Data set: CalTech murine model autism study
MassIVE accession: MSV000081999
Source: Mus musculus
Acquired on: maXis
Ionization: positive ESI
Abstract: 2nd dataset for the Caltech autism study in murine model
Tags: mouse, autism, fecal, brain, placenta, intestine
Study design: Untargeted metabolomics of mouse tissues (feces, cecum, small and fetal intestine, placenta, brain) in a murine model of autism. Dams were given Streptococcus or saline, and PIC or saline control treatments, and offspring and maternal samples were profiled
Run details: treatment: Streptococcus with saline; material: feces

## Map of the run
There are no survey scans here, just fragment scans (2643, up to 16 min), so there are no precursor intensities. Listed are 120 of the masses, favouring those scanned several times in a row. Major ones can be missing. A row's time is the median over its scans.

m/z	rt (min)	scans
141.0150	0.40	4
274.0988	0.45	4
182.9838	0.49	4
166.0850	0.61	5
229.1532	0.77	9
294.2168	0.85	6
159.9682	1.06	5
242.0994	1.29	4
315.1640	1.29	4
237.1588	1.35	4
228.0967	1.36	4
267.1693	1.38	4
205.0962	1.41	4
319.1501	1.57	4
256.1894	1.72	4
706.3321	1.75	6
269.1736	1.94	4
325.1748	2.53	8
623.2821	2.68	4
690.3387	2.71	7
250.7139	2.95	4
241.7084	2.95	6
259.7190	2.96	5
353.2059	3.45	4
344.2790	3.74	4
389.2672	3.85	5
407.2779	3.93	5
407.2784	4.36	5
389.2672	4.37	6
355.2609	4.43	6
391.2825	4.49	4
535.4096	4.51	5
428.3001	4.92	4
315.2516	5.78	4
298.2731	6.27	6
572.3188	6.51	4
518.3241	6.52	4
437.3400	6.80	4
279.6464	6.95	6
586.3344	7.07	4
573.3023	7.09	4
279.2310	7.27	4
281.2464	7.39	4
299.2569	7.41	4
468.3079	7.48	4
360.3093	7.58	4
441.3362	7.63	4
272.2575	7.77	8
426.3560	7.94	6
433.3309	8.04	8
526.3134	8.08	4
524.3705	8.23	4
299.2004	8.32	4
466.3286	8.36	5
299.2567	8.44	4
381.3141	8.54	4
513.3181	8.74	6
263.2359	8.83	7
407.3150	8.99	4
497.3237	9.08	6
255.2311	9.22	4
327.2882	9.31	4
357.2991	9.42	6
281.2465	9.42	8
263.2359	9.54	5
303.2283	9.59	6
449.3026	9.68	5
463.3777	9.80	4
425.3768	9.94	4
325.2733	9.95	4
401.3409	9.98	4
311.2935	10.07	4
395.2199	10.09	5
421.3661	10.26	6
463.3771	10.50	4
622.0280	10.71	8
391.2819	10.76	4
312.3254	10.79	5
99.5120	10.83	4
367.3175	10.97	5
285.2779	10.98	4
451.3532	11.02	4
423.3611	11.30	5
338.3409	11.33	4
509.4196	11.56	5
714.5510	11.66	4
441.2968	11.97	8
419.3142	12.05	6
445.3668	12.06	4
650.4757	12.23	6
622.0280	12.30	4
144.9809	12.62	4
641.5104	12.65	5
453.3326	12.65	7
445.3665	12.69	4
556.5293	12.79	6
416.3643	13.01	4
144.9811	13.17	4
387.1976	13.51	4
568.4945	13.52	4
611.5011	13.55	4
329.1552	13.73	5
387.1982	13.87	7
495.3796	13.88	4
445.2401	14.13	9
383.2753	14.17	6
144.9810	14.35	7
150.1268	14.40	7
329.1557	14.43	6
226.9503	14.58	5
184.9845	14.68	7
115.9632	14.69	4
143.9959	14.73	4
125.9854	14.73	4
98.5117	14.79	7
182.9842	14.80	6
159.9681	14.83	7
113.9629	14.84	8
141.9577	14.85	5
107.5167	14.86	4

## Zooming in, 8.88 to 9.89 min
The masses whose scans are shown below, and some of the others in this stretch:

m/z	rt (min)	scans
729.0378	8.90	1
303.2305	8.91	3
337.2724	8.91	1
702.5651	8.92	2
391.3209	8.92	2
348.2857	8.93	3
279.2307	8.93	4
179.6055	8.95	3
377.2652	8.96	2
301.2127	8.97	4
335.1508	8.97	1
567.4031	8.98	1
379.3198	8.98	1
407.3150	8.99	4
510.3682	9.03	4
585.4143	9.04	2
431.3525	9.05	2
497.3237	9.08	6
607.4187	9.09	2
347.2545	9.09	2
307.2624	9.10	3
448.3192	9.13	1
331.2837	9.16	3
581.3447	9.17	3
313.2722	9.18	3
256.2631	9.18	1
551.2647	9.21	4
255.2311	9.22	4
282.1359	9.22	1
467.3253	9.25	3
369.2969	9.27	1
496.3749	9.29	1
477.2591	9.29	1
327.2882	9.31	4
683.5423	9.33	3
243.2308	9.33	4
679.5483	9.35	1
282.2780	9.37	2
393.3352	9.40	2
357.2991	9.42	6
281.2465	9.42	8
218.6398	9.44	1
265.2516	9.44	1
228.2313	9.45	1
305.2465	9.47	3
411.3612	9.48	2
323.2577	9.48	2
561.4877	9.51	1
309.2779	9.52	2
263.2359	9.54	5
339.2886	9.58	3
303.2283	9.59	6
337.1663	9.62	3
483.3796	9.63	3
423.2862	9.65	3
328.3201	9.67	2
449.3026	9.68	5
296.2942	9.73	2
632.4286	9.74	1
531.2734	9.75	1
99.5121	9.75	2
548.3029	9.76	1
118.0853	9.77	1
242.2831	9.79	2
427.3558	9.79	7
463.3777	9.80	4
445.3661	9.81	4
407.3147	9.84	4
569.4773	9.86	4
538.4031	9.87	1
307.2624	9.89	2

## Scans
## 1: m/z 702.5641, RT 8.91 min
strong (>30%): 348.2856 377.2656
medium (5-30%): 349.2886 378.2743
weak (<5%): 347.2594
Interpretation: Ranked ion formulas (unconfirmed): C43H76NO6+, score 0.66.

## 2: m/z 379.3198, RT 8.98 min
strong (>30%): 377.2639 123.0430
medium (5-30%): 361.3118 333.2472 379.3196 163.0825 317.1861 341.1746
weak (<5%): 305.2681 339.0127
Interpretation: Ion formula probably C24H43O3+.

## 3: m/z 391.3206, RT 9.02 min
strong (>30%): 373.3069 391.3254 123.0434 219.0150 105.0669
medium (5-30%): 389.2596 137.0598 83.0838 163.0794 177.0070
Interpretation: Small ions: 137.0598 C8H9O2+.

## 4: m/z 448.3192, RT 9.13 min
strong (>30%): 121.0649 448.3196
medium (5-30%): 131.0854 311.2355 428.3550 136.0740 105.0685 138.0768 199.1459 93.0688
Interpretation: Small ions: 131.0854 C10H11+, 121.0649 C8H9O+, 105.0685 C8H9+, 93.0688 C7H9+.

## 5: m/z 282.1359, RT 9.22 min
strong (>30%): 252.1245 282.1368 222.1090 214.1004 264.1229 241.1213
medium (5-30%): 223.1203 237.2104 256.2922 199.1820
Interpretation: Mass differences fit CH2O to 252.1245.

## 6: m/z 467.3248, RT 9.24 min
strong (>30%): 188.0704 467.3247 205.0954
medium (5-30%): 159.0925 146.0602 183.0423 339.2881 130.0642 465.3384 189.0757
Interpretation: C29H42N2O3, [M+H]+: FA 18:2 amide of tryptophan or an isomer (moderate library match).
Fragment ions:
- 467.3247 = C29H43N2O3+ precursor
- 205.0954 = C11H13N2O2+
- 188.0704 = C11H10NO2+
- 146.0602 = C9H8NO+
- 130.0642 = C9H8N+

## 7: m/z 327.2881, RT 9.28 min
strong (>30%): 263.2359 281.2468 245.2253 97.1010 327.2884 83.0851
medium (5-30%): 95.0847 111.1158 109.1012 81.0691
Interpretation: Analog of FA 18:1 ethyl ester; mass difference +15.9949, +O. So [M+H]+ of C20H38O3. Treat the relationship as a lead only.
Fragment ions:
- 327.2884 = C20H39O3+ precursor
- 281.2468 = C18H33O2+ (loss of C2H6O)
- 263.2359 = C18H31O+
- 111.1158 = C8H15+
- 109.1012 = C8H13+
- 97.1010 = C7H13+
- 95.0847 = C7H11+
- 83.0851 = C6H11+
- 81.0691 = C6H9+

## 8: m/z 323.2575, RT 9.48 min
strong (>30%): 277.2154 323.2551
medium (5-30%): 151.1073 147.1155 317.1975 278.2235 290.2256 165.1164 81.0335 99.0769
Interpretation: The ion is C20H35O3+. Confidence 0.93.
Fragment ions:
- 323.2551 = C20H35O3+ precursor
- 278.2235 = C18H30O2+•
- 277.2154 = C18H29O2+ (loss of C2H6O)
- 147.1155 = C11H15+ (loss of C9H20O3)
- 81.0335 = C5H5O+

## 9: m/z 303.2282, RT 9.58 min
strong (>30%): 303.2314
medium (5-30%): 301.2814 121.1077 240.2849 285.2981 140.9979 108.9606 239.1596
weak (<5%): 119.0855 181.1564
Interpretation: No confident match or formula.

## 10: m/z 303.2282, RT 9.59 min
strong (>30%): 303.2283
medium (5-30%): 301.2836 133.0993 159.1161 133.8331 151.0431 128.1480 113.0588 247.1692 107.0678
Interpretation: The ion is C18H32NaO2+. Another ion of the same compound would help confirm this.

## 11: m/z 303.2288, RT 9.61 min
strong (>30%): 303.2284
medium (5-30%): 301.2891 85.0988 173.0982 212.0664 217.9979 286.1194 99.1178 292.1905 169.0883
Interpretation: The ion is C18H32NaO2+. Another ion of the same compound would help confirm this.

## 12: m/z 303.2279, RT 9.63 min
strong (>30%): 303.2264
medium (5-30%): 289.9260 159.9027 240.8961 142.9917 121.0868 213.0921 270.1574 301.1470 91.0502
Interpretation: The ion is C18H32NaO2+. Another ion of the same compound would help confirm this.

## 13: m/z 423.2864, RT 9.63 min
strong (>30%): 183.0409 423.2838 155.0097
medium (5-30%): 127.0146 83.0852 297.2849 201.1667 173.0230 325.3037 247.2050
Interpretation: Ion C21H44O6P+, likely [M+H]+ of C21H43O6P; structure open. Confidence 0.70.
Fragment ions:
- 423.2838 = C21H44O6P+ precursor
- 183.0409 = C5H12O5P+
- 155.0097 = C3H8O5P+
- 127.0146 = C2H8O4P+
- 83.0852 = C6H11+

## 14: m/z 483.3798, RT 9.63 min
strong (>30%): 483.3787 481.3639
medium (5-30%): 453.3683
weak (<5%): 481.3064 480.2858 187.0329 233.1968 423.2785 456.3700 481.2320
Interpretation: Ion formula probably C30H52NaO3+.

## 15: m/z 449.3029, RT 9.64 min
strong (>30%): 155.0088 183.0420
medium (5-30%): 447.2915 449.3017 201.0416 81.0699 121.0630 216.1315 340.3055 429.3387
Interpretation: Small ions: 81.0699 C6H9+.

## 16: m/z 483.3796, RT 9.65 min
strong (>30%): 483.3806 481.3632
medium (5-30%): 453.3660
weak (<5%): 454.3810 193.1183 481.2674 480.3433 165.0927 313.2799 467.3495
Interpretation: Ion formula probably C30H52NaO3+.

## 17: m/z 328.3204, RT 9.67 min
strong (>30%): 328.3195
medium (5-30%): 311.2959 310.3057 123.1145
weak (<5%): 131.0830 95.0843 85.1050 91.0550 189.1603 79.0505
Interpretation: The ion is C20H42NO2+.

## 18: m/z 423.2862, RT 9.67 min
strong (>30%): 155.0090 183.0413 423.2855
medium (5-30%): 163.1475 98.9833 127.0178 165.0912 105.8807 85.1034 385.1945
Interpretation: Ion formula probably C21H44O6P+. Confidence 0.60.
Fragment ions:
- 423.2855 = C21H44O6P+ precursor
- 183.0413 = C5H12O5P+
- 163.1475 = C12H19+
- 155.0090 = C3H8O5P+
- 98.9833 = H4O4P+

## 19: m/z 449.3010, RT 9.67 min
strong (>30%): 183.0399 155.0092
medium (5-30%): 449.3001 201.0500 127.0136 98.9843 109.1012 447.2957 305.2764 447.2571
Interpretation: Ion formula probably C23H46O6P+. Confidence 0.58.
Fragment ions:
- 449.3001 = C23H46O6P+ precursor
- 183.0399 = C5H12O5P+
- 155.0092 = C3H8O5P+
- 109.1012 = C8H13+
- 98.9843 = H4O4P+
Structure candidates for C23H45O6P [M+H]+, most likely first:
- CCCCCC=CCC=CCCCCCCCCOCC(O)COP(=O)(O)OCC (in silico) (0.10)
- CCCCCCCCC=CCCCCCCCC1OCC(COP(=O)(OC)OC)O1 (0.05)
- other (0.85)

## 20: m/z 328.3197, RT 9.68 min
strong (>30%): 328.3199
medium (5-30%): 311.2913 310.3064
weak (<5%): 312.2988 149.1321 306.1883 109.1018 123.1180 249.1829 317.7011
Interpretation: The ion is C20H42NO2+.

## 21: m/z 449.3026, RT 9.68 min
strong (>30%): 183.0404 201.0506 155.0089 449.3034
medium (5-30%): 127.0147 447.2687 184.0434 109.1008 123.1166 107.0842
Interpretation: Ion formula probably C23H46O6P+. Confidence 0.58.
Fragment ions:
- 449.3034 = C23H46O6P+ precursor
- 201.0506 = C5H14O6P+
- 183.0404 = C5H12O5P+
- 155.0089 = C3H8O5P+
- 127.0147 = C2H8O4P+
- 123.1166 = C9H15+
- 109.1008 = C8H13+
- 107.0842 = C8H11+
Structure candidates for C23H45O6P [M+H]+, most likely first:
- CCCCCC=CCC=CCCCCCCCCOCC(O)COP(=O)(O)OCC (in silico) (0.10)
- CCCCCCCCC=CCCCCCCCC1OCC(COP(=O)(OC)OC)O1 (0.05)
- other (0.85)

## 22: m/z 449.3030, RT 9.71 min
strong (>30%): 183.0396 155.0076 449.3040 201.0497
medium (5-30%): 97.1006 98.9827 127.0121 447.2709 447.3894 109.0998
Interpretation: Ranked ion formulas (unconfirmed): C22H45N2O5S+, score 0.10. Small ions: 109.0998 C8H13+, 97.1006 C7H13+.

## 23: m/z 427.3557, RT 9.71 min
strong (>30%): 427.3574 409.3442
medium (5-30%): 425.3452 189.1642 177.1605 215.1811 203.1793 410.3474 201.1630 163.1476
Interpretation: The ion is C29H47O2+.

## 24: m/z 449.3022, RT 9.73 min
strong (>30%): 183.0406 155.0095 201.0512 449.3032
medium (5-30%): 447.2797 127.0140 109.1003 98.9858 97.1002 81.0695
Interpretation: Ion formula probably C23H46O6P+. Confidence 0.58.
Fragment ions:
- 449.3032 = C23H46O6P+ precursor
- 201.0512 = C5H14O6P+
- 183.0406 = C5H12O5P+
- 155.0095 = C3H8O5P+
- 127.0140 = C2H8O4P+
- 109.1003 = C8H13+
- 97.1002 = C7H13+
- 81.0695 = C6H9+
Structure candidates for C23H45O6P [M+H]+, most likely first:
- CCCCCC=CCC=CCCCCCCCCOCC(O)COP(=O)(O)OCC (in silico) (0.10)
- CCCCCCCCC=CCCCCCCCC1OCC(COP(=O)(OC)OC)O1 (0.05)
- other (0.85)

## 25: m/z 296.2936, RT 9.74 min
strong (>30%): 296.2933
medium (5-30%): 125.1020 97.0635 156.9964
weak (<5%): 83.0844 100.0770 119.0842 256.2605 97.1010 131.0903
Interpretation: Ion formula probably C19H38NO+. This spectrum alone may not be enough to confirm it.

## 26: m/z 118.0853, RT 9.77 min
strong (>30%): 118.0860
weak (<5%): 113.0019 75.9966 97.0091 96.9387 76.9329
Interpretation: Ion formula probably C5H12NO2+. A better scan would help confirm this.

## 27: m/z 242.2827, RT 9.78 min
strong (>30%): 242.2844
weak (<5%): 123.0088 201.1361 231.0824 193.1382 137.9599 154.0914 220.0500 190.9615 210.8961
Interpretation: Ion formula probably C16H36N+. A better scan would help confirm this.

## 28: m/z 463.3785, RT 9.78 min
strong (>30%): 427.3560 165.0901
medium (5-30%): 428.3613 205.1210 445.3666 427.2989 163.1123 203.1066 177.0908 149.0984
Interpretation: [M+H]+ of C29H50O4; a weak lead is Cc1c(C)c2c(c(C)c1O)CCC(C)(CCCC(C)CCCC(C)(O)CCCC(C)(C)O)O2 or something close to it. Confidence 0.51.
Fragment ions:
- 445.3666 = C29H49O3+ (loss of H2O)
- 427.3560 = C29H47O2+ (loss of 2 H2O)
- 205.1210 = C13H17O2+
- 203.1066 = C13H15O2+
- 177.0908 = C11H13O2+
- 165.0901 = C10H13O2+
Structure candidates for C29H50O4 [M+H]+, most likely first:
- Cc1c(C)c2c(c(C)c1O)CCC(C)(CCCC(C)CCCC(C)(O)CCCC(C)(C)O)O2 (0.37)
- CC1=C(C)C(=O)C(CCC(C)(O)CCCC(C)CCCC(C)CCCC(C)(C)O)=C(C)C1=O (0.10)
- Cc1c(C)c2c(c(C)c1O)CCC(C)(CCCC(C)CC(O)CC(C)CCCC(C)(C)O)O2 (0.09)
- Cc1c(C)c2c(c(C)c1O)CC(O)C(C)(CCCC(C)CCCC(C)CCCC(C)CO)O2 (in silico) (0.04)
- other (0.40)

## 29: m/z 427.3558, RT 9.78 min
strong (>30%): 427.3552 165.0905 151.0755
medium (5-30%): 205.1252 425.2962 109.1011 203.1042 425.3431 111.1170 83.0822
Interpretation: Ion C29H47O2+, likely [M+H]+ of C29H46O2; structure open. Confidence 0.81.
Fragment ions:
- 427.3552 = C29H47O2+ precursor
- 165.0905 = C10H13O2+
- 151.0755 = C9H11O2+
- 111.1170 = C8H15+
- 109.1011 = C8H13+
Structure candidates for C29H46O2 [M+H]+, most likely first:
- CC(C)=CCCC(C)=CCCC(C)CCCC1(C)CCc2c(C)c(O)c(C)c(C)c2O1 (0.32)
- Cc1c(C)c2c(c(C)c1O)CCC(C)(CCCC(C)CC=CC(C)C=CCC(C)C)O2 (0.07)
- CC(C)=CCCC(C)CCCC(C)=CCCC1(C)CCc2c(C)c(O)c(C)c(C)c2O1 (in silico) (0.03)
- other (0.58)

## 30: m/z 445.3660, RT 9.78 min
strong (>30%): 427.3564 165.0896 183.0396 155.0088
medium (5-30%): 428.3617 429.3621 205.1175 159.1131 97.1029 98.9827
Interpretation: Appears at about the same time as scan 28, and together they fit one molecule, C29H50O4, as [M+H]+ there and [M+H-H2O]+ here. So this ion is probably C29H49O3+.

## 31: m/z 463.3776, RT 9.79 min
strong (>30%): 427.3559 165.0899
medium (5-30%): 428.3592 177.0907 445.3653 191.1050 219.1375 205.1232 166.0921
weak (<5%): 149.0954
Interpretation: [M+H]+ of C29H50O4; a weak lead is Cc1c(C)c2c(c(C)c1O)CCC(C)(CCCC(C)CCCC(C)(O)CCCC(C)(C)O)O2 or something close to it. Confidence 0.51. Class: Prenol lipids.
Fragment ions:
- 445.3653 = C29H49O3+ (loss of H2O)
- 427.3559 = C29H47O2+ (loss of 2 H2O)
- 219.1375 = C14H19O2+
- 191.1050 = C12H15O2+
- 177.0907 = C11H13O2+
- 165.0899 = C10H13O2+
- 149.0954 = C10H13O+
Structure candidates for C29H50O4 [M+H]+, most likely first:
- Cc1c(C)c2c(c(C)c1O)CCC(C)(CCCC(C)CCCC(C)(O)CCCC(C)(C)O)O2 (0.37)
- CC1=C(C)C(=O)C(CCC(C)(O)CCCC(C)CCCC(C)CCCC(C)(C)O)=C(C)C1=O (0.10)
- Cc1c(C)c2c(c(C)c1O)CCC(C)(CCCC(C)CC(O)CC(C)CCCC(C)(C)O)O2 (0.09)
- Cc1c(C)c2c(c(C)c1O)CC(O)C(C)(CCCC(C)CCCC(C)CCCC(C)CO)O2 (in silico) (0.04)
- other (0.40)

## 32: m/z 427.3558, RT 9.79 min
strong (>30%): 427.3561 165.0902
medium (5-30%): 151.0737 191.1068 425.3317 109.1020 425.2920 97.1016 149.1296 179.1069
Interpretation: Ion C29H47O2+, likely [M+H]+ of C29H46O2; structure open. Confidence 0.86. Class: Prenol lipids.
Fragment ions:
- 427.3561 = C29H47O2+ precursor
- 191.1068 = C12H15O2+
- 165.0902 = C10H13O2+
- 151.0737 = C9H11O2+
- 97.1016 = C7H13+
Structure candidates for C29H46O2 [M+H]+, most likely first:
- CC(C)=CCCC(C)=CCCC(C)CCCC1(C)CCc2c(C)c(O)c(C)c(C)c2O1 (0.29)
- Cc1c(C)c2c(c(C)c1O)CCC(C)(CCCC(C)CC=CC(C)C=CCC(C)C)O2 (0.09)
- C=CC(C(C)CCC=C(C)CCCC(C)C)C1(C)CCc2c(C)c(O)c(C)c(C)c2O1 (0.07)
- other (0.55)

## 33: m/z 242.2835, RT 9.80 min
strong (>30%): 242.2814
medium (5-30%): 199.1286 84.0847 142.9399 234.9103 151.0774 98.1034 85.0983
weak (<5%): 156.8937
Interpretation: The ion is C16H36N+.

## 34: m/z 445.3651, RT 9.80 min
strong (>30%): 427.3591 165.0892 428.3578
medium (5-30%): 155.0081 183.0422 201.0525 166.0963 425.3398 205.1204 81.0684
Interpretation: Elutes with scan 28, and together they fit one molecule, C29H50O4, as [M+H]+ there and [M+H-H2O]+ here. So this ion is probably C29H49O3+.

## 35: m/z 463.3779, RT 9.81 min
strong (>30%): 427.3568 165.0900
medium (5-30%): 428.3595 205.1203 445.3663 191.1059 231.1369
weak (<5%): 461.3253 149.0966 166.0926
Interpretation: [M+H]+ of C29H50O4; a weak lead is Cc1c(C)c2c(c(C)c1O)CCC(C)(CCCC(C)CCCC(C)(O)CCCC(C)(C)O)O2 or something close to it. Confidence 0.51.
Fragment ions:
- 445.3663 = C29H49O3+ (loss of H2O)
- 427.3568 = C29H47O2+ (loss of 2 H2O)
- 231.1369 = C15H19O2+
- 205.1203 = C13H17O2+
- 191.1059 = C12H15O2+
- 165.0900 = C10H13O2+
Structure candidates for C29H50O4 [M+H]+, most likely first:
- Cc1c(C)c2c(c(C)c1O)CCC(C)(CCCC(C)CCCC(C)(O)CCCC(C)(C)O)O2 (0.37)
- CC1=C(C)C(=O)C(CCC(C)(O)CCCC(C)CCCC(C)CCCC(C)(C)O)=C(C)C1=O (0.10)
- Cc1c(C)c2c(c(C)c1O)CCC(C)(CCCC(C)CC(O)CC(C)CCCC(C)(C)O)O2 (0.09)
- Cc1c(C)c2c(c(C)c1O)CC(O)C(C)(CCCC(C)CCCC(C)CCCC(C)CO)O2 (in silico) (0.04)
- other (0.40)

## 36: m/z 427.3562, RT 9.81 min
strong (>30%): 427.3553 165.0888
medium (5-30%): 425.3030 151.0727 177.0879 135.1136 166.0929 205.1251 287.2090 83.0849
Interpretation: Ion C29H47O2+, likely [M+H]+ of C29H46O2; structure open. Some main peaks are unassigned, so the spectrum may be mixed.

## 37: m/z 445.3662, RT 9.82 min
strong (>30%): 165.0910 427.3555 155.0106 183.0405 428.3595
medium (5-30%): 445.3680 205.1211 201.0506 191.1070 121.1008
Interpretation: Comes out with scan 28, and the two masses fit one molecule, C29H50O4, as [M+H]+ there and [M+H-H2O]+ here. So this ion is probably C29H49O3+.

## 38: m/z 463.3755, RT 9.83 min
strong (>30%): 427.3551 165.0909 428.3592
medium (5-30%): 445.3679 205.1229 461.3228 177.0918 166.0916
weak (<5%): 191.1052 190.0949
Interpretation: [M+H]+ of C29H50O4; a weak lead is Cc1c(C)c2c(c(C)c1O)CCC(C)(CCCC(C)CCCC(C)(O)CCCC(C)(C)O)O2 or something close to it. Confidence 0.51.
Fragment ions:
- 445.3679 = C29H49O3+ (loss of H2O)
- 427.3551 = C29H47O2+ (loss of 2 H2O)
- 191.1052 = C12H15O2+
- 165.0909 = C10H13O2+
Structure candidates for C29H50O4 [M+H]+, most likely first:
- Cc1c(C)c2c(c(C)c1O)CCC(C)(CCCC(C)CCCC(C)(O)CCCC(C)(C)O)O2 (0.37)
- CC1=C(C)C(=O)C(CCC(C)(O)CCCC(C)CCCC(C)CCCC(C)(C)O)=C(C)C1=O (0.10)
- Cc1c(C)c2c(c(C)c1O)CCC(C)(CCCC(C)CC(O)CC(C)CCCC(C)(C)O)O2 (0.09)
- Cc1c(C)c2c(c(C)c1O)CC(O)C(C)(CCCC(C)CCCC(C)CCCC(C)CO)O2 (in silico) (0.04)
- other (0.40)

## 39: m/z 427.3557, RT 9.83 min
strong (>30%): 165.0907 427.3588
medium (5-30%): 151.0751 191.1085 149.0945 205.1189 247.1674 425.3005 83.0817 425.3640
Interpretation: Ranked ion formulas (unconfirmed): C29H47O2+, score 0.77. If C29H47O2+: assigned ions: 247.1674 C16H23O2+, 165.0907 C10H13O2+, 151.0751 C9H11O2+, 149.0945 C10H13O+.

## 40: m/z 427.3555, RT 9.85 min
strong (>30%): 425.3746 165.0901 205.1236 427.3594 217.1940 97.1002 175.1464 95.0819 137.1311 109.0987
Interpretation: Small ions: 137.1311 C10H17+, 97.1002 C7H13+.

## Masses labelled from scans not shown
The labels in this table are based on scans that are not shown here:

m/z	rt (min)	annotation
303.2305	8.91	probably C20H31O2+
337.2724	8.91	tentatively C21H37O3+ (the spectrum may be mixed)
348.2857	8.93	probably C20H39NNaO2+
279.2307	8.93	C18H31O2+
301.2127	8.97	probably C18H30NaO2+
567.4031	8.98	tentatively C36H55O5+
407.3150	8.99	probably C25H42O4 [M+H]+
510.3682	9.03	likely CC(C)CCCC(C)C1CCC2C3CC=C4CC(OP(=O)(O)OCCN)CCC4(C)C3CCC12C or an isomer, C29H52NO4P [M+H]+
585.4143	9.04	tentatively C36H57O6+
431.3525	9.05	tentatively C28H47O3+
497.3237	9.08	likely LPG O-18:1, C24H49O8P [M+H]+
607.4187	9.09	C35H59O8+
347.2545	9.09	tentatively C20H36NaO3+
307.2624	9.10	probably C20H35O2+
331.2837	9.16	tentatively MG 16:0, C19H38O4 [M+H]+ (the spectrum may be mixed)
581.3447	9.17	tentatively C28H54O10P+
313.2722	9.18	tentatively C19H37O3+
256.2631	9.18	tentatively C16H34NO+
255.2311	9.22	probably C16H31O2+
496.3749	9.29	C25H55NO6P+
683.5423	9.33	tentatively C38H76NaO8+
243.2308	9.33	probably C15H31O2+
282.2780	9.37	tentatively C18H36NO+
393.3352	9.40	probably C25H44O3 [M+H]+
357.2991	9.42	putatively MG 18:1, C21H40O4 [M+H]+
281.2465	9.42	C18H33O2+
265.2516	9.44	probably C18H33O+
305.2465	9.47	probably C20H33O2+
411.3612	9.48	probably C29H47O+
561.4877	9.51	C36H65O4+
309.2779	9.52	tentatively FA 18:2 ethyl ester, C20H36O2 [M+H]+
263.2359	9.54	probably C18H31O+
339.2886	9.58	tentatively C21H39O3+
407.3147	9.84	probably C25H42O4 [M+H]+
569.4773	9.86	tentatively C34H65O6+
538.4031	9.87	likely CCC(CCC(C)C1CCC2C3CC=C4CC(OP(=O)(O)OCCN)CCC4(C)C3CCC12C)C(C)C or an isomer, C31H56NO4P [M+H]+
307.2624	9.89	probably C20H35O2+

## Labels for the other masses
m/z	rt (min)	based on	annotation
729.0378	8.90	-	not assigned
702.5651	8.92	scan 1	not assigned
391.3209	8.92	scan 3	not assigned
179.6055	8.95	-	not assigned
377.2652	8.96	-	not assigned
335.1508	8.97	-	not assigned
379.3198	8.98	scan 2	tentatively C24H43O3+
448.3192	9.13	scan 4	not assigned
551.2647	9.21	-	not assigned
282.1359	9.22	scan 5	not assigned
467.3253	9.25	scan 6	tentatively FA 18:2 amide of tryptophan or an isomer, C29H42N2O3 [M+H]+
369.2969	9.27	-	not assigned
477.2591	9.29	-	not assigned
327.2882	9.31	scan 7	probably C20H38O3 [M+H]+
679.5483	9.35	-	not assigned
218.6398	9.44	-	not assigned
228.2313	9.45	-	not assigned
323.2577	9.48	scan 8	C20H35O3+
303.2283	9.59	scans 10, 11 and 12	probably C18H32NaO2+
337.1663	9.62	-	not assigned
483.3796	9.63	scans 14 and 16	tentatively C30H52NaO3+
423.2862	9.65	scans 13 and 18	probably C21H43O6P [M+H]+
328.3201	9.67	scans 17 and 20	probably C20H42NO2+
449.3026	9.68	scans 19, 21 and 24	tentatively C23H46O6P+
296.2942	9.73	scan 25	tentatively C19H38NO+
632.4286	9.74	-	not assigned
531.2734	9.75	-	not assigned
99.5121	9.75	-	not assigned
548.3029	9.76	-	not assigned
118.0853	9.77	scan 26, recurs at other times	tentatively C5H12NO2+ (perhaps background, or a peak's tail)
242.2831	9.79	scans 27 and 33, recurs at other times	tentatively C16H36N+ (perhaps background, or a peak's tail)
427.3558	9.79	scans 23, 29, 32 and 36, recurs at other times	probably C29H46O2 [M+H]+ (perhaps background, or a peak's tail)
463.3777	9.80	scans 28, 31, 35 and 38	tentatively Cc1c(C)c2c(c(C)c1O)CCC(C)(CCCC(C)CCCC(C)(O)CCCC(C)(C)O)O2 or an isomer, C29H50O4 [M+H]+
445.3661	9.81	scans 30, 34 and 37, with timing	probably [M+H-H2O]+ of the molecule that gives 463.3777 (C29H50O4)

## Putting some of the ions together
- At 9.80 min, 2 masses probably come from one molecule, tentatively Cc1c(C)c2c(c(C)c1O)CCC(C)(CCCC(C)CCCC(C)(O)CCCC(C)(C)O)O2 or an isomer (C29H50O4): 463.3777 [M+H]+ and 445.3661 [M+H-H2O]+.